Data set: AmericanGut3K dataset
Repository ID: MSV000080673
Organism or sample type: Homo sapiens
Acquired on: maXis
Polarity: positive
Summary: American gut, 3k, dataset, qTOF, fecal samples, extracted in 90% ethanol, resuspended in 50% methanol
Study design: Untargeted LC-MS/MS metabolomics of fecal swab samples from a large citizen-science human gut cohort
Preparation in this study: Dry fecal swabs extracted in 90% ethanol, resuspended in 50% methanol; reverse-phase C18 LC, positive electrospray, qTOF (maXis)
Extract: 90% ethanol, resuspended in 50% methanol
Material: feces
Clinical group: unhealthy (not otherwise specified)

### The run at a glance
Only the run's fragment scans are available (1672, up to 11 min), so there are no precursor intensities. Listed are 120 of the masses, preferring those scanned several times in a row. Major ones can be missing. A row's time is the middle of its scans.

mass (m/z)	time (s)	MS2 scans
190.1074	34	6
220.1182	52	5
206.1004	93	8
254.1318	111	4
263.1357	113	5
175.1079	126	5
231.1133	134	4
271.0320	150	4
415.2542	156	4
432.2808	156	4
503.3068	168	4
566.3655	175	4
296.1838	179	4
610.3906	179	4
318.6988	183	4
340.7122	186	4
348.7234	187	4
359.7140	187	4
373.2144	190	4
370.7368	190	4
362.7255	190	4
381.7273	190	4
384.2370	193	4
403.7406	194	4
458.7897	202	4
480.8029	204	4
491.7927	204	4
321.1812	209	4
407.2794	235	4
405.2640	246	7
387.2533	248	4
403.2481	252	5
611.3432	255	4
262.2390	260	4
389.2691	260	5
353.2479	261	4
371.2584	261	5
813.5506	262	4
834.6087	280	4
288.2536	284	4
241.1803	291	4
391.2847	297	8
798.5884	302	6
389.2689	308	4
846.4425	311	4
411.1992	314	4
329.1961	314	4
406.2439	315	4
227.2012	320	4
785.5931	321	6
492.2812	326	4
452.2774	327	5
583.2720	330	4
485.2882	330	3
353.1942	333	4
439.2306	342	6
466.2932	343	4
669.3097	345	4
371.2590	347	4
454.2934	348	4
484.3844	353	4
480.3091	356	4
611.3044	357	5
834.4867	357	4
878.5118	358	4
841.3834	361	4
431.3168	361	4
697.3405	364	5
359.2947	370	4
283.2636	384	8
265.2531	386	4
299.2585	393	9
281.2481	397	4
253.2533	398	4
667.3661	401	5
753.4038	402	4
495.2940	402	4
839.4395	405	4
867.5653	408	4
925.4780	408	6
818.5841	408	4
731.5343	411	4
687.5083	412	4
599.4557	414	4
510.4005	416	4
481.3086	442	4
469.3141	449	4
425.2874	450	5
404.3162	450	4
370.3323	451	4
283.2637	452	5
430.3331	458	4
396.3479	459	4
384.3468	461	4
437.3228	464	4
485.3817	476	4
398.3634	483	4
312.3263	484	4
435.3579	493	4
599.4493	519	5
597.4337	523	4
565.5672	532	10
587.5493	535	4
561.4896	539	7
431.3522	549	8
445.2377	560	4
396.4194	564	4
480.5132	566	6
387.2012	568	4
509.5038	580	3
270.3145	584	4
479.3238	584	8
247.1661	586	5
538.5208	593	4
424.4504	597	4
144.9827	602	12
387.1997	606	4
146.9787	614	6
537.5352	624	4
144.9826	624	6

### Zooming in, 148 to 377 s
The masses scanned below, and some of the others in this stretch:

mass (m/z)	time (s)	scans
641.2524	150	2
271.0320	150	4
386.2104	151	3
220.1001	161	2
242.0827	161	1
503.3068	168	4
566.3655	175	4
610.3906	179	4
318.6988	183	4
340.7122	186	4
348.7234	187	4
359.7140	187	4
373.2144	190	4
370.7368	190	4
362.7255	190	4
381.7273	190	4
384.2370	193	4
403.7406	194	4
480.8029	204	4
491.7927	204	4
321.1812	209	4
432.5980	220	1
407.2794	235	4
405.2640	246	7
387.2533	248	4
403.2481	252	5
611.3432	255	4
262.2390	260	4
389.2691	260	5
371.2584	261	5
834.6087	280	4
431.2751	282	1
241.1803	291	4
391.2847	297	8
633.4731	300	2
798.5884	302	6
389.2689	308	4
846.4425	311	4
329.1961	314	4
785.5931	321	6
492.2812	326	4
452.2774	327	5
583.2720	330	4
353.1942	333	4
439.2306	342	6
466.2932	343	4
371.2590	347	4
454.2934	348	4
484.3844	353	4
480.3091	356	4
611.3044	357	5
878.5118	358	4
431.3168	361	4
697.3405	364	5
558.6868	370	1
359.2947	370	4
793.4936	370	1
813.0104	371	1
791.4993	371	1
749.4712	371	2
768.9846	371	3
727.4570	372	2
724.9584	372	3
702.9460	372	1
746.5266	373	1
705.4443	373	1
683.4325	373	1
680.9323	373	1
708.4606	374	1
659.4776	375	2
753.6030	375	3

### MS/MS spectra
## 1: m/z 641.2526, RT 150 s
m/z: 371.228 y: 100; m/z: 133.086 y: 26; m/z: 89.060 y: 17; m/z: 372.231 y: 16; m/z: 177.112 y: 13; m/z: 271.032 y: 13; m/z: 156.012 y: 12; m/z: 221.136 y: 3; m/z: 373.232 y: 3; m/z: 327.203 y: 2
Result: Low-mass fragments fit 133.086 C6H13O3+, 89.060 C4H9O2+. Commonly read as 133.086 (polyethylene glycol unit), 89.060 (polyethylene glycol unit), though other structures fit. No confident formula. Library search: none.

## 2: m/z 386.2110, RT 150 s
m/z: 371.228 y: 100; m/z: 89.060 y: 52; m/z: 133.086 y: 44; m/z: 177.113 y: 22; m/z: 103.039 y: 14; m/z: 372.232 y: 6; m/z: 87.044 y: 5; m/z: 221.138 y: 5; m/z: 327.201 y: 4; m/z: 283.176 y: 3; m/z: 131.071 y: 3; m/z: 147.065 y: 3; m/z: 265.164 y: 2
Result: Reads as magnesium adduct ion (MgC13H34N2O9+). A better scan would help confirm this.

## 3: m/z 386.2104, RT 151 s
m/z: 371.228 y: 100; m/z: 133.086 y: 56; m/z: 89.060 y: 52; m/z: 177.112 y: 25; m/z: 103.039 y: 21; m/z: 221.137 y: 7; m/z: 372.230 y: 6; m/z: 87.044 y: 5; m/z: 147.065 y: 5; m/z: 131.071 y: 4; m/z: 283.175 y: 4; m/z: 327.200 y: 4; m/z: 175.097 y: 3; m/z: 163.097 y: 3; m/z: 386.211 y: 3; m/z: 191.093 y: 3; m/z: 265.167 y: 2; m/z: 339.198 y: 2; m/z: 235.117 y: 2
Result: Reads as magnesium adduct ion (MgC13H34N2O9+).

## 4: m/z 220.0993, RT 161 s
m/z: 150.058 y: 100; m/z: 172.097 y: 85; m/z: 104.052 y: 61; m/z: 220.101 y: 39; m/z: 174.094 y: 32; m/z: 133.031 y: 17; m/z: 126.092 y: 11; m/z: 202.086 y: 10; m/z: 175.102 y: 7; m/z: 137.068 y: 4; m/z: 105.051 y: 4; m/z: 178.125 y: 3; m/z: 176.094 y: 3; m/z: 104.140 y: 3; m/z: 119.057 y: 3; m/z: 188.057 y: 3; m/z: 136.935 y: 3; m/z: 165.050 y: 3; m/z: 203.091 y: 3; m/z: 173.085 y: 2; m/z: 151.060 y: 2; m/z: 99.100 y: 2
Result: C9H17NO3S, [M+H]+: Met-C4:0 or an isomer (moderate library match). CCCC(=O)NC(CCSC)C(=O)O.
Assigned peaks: 104.052: C4H10NS+ | 126.092: C7H12NO+ (loss of C2H6O2S) | 150.058: C5H12NO2S+ (loss of C4H6O) | 172.097: C8H14NO3+ (loss of CH4S) | 174.094: C8H16NOS+ (loss of CH2O2) | 220.101: C9H18NO3S+ (precursor)

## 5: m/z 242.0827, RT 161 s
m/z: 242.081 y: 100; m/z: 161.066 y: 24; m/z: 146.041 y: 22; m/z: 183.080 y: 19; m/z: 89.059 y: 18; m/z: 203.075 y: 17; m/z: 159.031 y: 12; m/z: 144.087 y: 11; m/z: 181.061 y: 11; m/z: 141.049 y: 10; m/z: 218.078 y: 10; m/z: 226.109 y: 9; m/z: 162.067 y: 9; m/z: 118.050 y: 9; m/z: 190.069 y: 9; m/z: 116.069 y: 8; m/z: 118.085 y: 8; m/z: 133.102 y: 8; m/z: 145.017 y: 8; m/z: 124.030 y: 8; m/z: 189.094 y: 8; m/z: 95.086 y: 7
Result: Elutes with scan 4, and the two masses fit one molecule, C9H17NO3S, as [M+H]+ there and [M+Na]+ here. So this ion is probably C9H17NNaO3S+.

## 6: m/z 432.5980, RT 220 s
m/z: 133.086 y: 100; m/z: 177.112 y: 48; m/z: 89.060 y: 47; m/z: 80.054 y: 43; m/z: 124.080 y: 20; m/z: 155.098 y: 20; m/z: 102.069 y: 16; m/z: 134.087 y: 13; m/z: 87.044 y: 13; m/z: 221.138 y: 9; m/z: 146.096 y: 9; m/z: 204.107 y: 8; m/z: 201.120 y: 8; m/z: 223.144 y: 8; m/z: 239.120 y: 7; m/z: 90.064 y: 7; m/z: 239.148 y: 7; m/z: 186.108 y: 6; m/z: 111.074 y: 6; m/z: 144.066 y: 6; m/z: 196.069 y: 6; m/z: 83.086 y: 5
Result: Low-mass fragments fit 146.096 C10H12N+, 144.066 C6H10NO3+, 133.086 C6H13O3+, 89.060 C4H9O2+, 87.044 C4H7O2+, 83.086 C6H11+. Commonly read as 133.086 (polyethylene glycol unit), 89.060 (polyethylene glycol unit), though other structures fit. No confident formula. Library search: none.

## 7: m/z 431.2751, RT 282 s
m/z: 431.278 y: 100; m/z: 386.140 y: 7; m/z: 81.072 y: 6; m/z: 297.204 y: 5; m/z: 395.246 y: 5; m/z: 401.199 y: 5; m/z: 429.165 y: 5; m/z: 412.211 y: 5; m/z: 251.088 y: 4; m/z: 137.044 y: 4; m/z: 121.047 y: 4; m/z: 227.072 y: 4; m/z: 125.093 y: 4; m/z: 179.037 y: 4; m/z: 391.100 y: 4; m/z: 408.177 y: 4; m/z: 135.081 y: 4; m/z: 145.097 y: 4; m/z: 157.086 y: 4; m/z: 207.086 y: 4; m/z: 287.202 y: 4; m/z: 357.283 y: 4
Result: Ion formula probably C24H40NaO5+. This ion alone may not settle the call.

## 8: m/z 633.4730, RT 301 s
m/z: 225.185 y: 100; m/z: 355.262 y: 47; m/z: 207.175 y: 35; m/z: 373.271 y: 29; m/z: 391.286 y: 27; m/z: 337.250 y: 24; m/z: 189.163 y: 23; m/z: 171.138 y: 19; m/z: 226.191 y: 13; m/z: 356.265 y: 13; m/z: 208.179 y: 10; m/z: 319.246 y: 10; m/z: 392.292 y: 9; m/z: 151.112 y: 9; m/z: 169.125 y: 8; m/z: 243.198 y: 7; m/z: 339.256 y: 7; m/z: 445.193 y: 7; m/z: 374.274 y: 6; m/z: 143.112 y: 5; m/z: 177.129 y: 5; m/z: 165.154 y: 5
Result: Low-mass fragments fit 171.138 C10H19O2+, 151.112 C10H15O+. No confident formula. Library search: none.

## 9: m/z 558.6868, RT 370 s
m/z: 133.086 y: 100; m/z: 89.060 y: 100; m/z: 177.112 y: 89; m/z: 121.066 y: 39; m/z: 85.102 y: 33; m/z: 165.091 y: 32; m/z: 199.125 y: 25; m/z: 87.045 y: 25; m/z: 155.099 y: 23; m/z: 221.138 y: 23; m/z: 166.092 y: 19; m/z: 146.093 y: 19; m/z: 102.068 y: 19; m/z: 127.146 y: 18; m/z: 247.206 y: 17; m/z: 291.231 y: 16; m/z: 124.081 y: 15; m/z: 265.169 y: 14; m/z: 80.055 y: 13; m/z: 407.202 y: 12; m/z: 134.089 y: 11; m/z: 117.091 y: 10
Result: Low-mass fragments fit 165.091 C10H13O2+, 117.091 C6H13O2+, 89.060 C4H9O2+, 87.045 C4H7O2+, 85.102 C6H13+. Commonly read as 89.060 (polyethylene glycol unit), though other structures fit. No confident formula. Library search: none.

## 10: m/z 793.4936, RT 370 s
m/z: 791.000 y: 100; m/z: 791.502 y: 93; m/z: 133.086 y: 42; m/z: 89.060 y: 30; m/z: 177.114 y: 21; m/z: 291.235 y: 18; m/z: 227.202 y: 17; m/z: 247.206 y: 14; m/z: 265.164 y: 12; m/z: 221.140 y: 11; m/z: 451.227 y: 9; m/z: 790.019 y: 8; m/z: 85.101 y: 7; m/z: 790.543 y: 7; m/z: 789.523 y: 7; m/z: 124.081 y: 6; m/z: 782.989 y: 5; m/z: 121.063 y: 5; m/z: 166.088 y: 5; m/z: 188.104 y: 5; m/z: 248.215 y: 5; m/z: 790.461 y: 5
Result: Low-mass fragments fit 133.086 C6H13O3+, 89.060 C4H9O2+. Commonly read as 133.086 (polyethylene glycol unit), 89.060 (polyethylene glycol unit), though other structures fit. No confident formula. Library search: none.

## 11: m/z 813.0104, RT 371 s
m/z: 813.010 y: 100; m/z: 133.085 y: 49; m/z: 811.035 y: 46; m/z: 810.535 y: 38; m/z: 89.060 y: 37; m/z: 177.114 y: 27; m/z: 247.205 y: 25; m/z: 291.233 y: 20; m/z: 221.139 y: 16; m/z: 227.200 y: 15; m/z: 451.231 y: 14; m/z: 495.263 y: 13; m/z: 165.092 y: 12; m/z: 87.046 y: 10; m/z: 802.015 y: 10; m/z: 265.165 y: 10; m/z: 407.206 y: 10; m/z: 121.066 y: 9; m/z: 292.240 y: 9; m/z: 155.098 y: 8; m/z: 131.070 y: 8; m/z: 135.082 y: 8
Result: Low-mass fragments fit 89.060 C4H9O2+. Commonly read as 89.060 (polyethylene glycol unit), though other structures fit. No confident formula. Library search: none.

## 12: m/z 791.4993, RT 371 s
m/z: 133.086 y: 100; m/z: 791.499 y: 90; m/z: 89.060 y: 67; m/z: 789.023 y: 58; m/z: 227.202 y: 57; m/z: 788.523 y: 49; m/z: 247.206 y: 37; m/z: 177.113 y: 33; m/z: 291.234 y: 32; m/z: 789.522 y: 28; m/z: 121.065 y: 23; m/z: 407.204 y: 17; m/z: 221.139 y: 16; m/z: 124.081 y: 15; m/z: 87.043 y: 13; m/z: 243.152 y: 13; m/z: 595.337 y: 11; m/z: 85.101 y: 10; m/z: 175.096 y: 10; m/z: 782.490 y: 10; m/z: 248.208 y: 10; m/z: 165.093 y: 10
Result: Low-mass fragments fit 133.086 C6H13O3+, 121.065 C8H9O+, 89.060 C4H9O2+, 87.043 C4H7O2+, 85.101 C6H13+. Commonly read as 133.086 (polyethylene glycol unit), 89.060 (polyethylene glycol unit), though other structures fit. No confident formula. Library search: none.

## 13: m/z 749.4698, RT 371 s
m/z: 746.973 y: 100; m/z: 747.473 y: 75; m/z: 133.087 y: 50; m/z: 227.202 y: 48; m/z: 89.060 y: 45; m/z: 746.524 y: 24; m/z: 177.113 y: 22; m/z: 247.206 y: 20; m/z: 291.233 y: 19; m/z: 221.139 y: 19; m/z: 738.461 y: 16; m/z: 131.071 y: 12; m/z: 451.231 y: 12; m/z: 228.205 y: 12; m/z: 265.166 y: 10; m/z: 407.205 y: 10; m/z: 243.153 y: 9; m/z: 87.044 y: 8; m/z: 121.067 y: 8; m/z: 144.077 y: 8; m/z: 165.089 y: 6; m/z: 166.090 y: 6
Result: Low-mass fragments fit 131.071 C6H11O3+, 89.060 C4H9O2+, 87.044 C4H7O2+. Commonly read as 89.060 (polyethylene glycol unit), though other structures fit. No confident formula. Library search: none.

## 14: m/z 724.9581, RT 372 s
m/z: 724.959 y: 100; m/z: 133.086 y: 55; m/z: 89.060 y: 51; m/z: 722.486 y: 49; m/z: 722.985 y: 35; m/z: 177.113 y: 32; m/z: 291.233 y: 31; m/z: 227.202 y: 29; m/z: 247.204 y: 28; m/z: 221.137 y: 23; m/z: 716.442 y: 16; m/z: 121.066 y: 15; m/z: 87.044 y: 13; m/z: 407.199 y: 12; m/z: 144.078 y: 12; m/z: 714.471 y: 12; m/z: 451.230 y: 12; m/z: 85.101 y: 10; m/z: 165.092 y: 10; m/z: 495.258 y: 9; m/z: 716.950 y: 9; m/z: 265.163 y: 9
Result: Low-mass fragments fit 133.086 C6H13O3+, 121.066 C8H9O+, 89.060 C4H9O2+, 87.044 C4H7O2+, 85.101 C6H13+. Commonly read as 133.086 (polyethylene glycol unit), 89.060 (polyethylene glycol unit), though other structures fit. No confident formula. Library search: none.

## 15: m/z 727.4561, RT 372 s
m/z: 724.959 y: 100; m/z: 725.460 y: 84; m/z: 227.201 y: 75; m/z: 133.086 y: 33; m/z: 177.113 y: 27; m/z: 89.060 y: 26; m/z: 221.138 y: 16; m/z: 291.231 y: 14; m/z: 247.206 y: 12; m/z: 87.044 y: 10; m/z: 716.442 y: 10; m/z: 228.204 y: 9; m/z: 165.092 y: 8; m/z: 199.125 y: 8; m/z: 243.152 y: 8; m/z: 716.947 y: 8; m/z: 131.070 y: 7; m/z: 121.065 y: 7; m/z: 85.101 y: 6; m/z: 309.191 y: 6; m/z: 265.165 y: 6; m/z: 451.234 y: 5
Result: Low-mass fragments fit 133.086 C6H13O3+, 121.065 C8H9O+, 89.060 C4H9O2+, 87.044 C4H7O2+, 85.101 C6H13+. Commonly read as 133.086 (polyethylene glycol unit), 89.060 (polyethylene glycol unit), though other structures fit. No confident formula. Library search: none.

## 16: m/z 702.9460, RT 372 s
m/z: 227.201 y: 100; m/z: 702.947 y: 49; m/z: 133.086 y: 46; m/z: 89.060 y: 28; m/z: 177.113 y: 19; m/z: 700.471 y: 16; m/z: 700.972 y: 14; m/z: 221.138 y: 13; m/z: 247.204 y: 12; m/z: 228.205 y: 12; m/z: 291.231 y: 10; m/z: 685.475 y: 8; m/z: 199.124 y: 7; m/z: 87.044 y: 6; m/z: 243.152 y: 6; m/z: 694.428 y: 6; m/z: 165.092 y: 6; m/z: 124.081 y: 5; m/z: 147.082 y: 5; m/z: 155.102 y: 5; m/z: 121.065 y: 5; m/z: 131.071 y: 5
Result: Low-mass fragments fit 165.092 C10H13O2+, 133.086 C6H13O3+, 89.060 C4H9O2+, 87.044 C4H7O2+. Commonly read as 133.086 (polyethylene glycol unit), 89.060 (polyethylene glycol unit), though other structures fit. No confident formula. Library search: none.

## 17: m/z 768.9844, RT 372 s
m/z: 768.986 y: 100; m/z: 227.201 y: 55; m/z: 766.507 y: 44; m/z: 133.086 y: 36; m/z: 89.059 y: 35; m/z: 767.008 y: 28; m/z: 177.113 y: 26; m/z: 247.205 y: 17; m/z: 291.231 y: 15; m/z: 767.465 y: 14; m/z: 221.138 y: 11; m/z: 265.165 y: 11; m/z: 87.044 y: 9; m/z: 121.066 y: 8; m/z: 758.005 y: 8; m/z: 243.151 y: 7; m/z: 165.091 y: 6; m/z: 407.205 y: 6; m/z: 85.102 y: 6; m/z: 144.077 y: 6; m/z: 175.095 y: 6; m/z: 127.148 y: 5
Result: Low-mass fragments fit 165.091 C10H13O2+, 133.086 C6H13O3+, 127.148 C9H19+, 89.059 C4H9O2+, 87.044 C4H7O2+, 85.102 C6H13+. Commonly read as 133.086 (polyethylene glycol unit), 89.059 (polyethylene glycol unit), though other structures fit. No confident formula. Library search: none.

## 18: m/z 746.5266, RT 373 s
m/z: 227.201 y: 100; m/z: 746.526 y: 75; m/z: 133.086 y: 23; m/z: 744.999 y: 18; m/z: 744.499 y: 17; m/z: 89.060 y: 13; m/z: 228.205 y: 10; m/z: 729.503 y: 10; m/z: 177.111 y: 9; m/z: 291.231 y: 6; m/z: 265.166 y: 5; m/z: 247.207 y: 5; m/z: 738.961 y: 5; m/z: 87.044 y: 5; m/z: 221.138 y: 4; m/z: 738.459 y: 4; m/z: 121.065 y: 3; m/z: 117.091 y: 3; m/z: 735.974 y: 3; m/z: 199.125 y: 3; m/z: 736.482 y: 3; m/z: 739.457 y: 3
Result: Tentatively CCCCCCCCCCCC(=O)OCCOCCOCCOCCOCCOCCOCCOCCOCCOCCOCCOCCO or a related isomer (C36H72O14, [M+NH4]+). Class: Fatty Acyls.
Assigned peaks: 87.044: C4H7O2+ | 89.060: C4H9O2+ | 133.086: C6H13O3+ | 177.111: C8H17O4+ | 221.138: C10H21O5+ | 227.201: C14H27O2+ | 265.166: C12H25O6+ | 291.231: C19H31O2+ | 729.503: C36H73O14+ (loss of NH3) | 746.526: C36H76NO14+ (precursor)

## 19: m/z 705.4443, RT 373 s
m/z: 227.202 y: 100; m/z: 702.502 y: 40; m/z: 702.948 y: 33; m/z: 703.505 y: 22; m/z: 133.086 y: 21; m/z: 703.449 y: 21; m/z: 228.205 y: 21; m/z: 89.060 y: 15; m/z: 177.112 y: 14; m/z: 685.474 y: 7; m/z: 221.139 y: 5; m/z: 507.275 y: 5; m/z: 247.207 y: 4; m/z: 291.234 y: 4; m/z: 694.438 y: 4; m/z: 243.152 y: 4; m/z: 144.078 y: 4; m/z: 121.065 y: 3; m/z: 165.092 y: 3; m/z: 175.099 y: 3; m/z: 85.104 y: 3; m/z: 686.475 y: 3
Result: Low-mass fragments fit 133.086 C6H13O3+, 89.060 C4H9O2+. Commonly read as 133.086 (polyethylene glycol unit), though other structures fit. No confident formula. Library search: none.

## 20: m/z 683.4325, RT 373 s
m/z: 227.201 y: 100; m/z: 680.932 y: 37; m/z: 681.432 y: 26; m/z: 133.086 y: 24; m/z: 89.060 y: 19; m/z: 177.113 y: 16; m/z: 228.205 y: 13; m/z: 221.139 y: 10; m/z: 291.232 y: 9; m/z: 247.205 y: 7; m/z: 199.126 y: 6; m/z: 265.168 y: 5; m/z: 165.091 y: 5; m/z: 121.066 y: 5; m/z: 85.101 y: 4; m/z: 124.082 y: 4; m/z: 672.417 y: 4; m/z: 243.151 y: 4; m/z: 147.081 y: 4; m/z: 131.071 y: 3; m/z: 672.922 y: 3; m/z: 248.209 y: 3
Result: Ion formula probably C35H64NaO11+.
Assigned peaks: 85.101: C6H13+ | 89.060: C4H9O2+ | 121.066: C8H9O+ | 133.086: C6H13O3+ | 165.091: C10H13O2+ | 177.113: C8H17O4+ | 221.139: C10H21O5+ | 227.201: C14H27O2+ | 247.205: C17H27O+ | 291.232: C19H31O2+
Candidates for C35H64O11 [M+Na]+, with the chance of each: CCCCCCCCCc1ccc(OCCOCCOCCOCCOCCOCCOCCOCCOCCOCCO)cc1: 38% | not listed: 62%

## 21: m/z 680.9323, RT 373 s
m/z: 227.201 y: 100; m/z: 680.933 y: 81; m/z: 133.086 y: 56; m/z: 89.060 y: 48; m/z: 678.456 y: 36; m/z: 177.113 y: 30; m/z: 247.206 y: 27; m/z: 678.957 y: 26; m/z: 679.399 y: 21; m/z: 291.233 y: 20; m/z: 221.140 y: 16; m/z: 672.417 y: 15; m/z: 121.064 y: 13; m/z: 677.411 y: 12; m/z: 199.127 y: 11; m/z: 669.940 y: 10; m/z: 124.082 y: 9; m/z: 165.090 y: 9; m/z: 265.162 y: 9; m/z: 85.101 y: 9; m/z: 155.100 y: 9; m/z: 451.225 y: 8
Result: Low-mass fragments fit 133.086 C6H13O3+, 89.060 C4H9O2+, 85.101 C6H13+. Commonly read as 133.086 (polyethylene glycol unit), 89.060 (polyethylene glycol unit), though other structures fit. No confident formula. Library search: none.

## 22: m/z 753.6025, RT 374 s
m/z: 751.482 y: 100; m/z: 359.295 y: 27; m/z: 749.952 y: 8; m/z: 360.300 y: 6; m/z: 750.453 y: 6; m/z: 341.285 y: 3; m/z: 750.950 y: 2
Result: The ion is C48H81O6+. A better scan would help confirm this. Some main peaks are unassigned, so the spectrum may be mixed.

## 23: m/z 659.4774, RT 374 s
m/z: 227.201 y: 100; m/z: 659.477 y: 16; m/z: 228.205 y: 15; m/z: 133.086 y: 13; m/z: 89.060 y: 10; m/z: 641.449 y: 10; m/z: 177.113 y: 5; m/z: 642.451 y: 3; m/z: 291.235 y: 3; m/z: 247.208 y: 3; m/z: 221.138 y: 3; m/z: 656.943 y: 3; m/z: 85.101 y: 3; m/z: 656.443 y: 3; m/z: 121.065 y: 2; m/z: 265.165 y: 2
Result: Low-mass fragments fit 133.086 C6H13O3+, 89.060 C4H9O2+. No confident formula. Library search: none.

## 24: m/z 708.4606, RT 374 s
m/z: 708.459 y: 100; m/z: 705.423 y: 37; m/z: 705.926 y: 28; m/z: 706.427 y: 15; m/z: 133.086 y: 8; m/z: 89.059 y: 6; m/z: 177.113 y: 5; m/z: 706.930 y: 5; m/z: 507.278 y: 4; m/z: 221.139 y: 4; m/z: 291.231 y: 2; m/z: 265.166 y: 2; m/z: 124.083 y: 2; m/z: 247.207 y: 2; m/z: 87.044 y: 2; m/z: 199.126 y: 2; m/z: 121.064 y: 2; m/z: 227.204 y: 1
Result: Low-mass fragments fit 133.086 C6H13O3+, 89.059 C4H9O2+. Commonly read as 133.086 (polyethylene glycol unit), 89.059 (polyethylene glycol unit), though other structures fit. No confident formula. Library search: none.

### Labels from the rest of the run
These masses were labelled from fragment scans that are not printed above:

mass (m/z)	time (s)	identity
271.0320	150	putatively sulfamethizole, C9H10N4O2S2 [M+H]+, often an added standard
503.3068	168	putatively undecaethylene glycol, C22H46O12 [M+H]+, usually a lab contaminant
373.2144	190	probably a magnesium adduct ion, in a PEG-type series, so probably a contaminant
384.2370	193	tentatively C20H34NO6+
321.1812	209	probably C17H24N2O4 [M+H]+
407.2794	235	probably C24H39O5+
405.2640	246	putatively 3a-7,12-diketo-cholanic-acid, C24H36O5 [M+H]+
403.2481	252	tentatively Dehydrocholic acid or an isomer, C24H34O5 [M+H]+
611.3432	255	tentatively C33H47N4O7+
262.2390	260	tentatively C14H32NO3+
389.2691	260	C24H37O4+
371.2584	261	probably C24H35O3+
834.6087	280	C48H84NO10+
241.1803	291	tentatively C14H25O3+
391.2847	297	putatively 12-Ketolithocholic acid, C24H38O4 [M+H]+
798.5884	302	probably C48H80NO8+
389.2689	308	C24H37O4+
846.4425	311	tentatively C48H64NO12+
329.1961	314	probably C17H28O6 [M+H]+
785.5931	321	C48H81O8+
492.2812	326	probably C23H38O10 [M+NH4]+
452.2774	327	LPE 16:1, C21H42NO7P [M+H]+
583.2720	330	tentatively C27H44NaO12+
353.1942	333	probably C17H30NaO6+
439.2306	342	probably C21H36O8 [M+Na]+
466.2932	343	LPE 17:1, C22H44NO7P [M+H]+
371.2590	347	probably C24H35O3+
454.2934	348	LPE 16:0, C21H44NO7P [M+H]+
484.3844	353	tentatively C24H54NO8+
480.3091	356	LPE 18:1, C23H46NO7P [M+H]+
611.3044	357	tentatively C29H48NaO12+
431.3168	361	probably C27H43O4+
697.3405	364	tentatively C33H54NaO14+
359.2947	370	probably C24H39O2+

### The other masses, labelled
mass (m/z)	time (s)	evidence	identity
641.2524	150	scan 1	no label
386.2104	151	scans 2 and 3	probably a magnesium adduct ion, in a PEG-type series, so probably a contaminant
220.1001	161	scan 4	tentatively Met-C4:0 or an isomer, C9H17NO3S [M+H]+
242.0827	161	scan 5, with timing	probably [M+Na]+ of the molecule that gives 220.1001 (tentatively Met-C4:0 or an isomer)
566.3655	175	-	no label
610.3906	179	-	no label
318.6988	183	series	probably an ethoxylated polymer, one of a series 44.026 Da apart in neutral mass
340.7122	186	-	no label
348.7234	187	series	probably an ethoxylated polymer, one of a series 44.026 Da apart in neutral mass
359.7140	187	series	probably an ethoxylated polymer, one of a series 44.026 Da apart in neutral mass
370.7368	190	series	probably an ethoxylated polymer, one of a series 44.026 Da apart in neutral mass
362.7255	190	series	probably an ethoxylated polymer, one of a series 44.026 Da apart in neutral mass
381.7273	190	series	probably an ethoxylated polymer, one of a series 44.026 Da apart in neutral mass
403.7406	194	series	probably an ethoxylated polymer, one of a series 44.026 Da apart in neutral mass
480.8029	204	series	probably an ethoxylated polymer, one of a series 44.026 Da apart in neutral mass
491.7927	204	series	probably an ethoxylated polymer, one of a series 44.026 Da apart in neutral mass
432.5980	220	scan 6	no label
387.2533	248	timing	probably [M+H-H2O]+ of the molecule that gives 405.2640 (putatively 3a-7,12-diketo-cholanic-acid)
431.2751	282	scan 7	tentatively C24H40NaO5+
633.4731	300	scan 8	no label
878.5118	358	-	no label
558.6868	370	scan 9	no label
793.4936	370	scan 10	no label
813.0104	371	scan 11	no label
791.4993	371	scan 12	no label
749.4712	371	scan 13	no label
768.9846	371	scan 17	no label
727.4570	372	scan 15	no label
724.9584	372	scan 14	no label
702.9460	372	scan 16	no label
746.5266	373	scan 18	tentatively CCCCCCCCCCCC(=O)OCCOCCOCCOCCOCCOCCOCCOCCOCCOCCOCCOCCO or an isomer, C36H72O14 [M+NH4]+, usually a lab contaminant
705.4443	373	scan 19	no label
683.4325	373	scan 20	tentatively C35H64NaO11+
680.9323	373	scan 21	no label
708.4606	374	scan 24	no label
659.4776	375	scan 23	no label
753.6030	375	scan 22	probably C48H81O6+ (the spectrum may be mixed)

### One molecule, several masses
- At 161 s, 2 masses probably come from one molecule, tentatively Met-C4:0 or an isomer (C9H17NO3S): 220.1001 [M+H]+ and 242.0827 [M+Na]+.
- At 246 s, 2 masses probably come from one molecule, putatively 3a-7,12-diketo-cholanic-acid (C24H36O5): 405.2640 [M+H]+ and 387.2533 [M+H-H2O]+.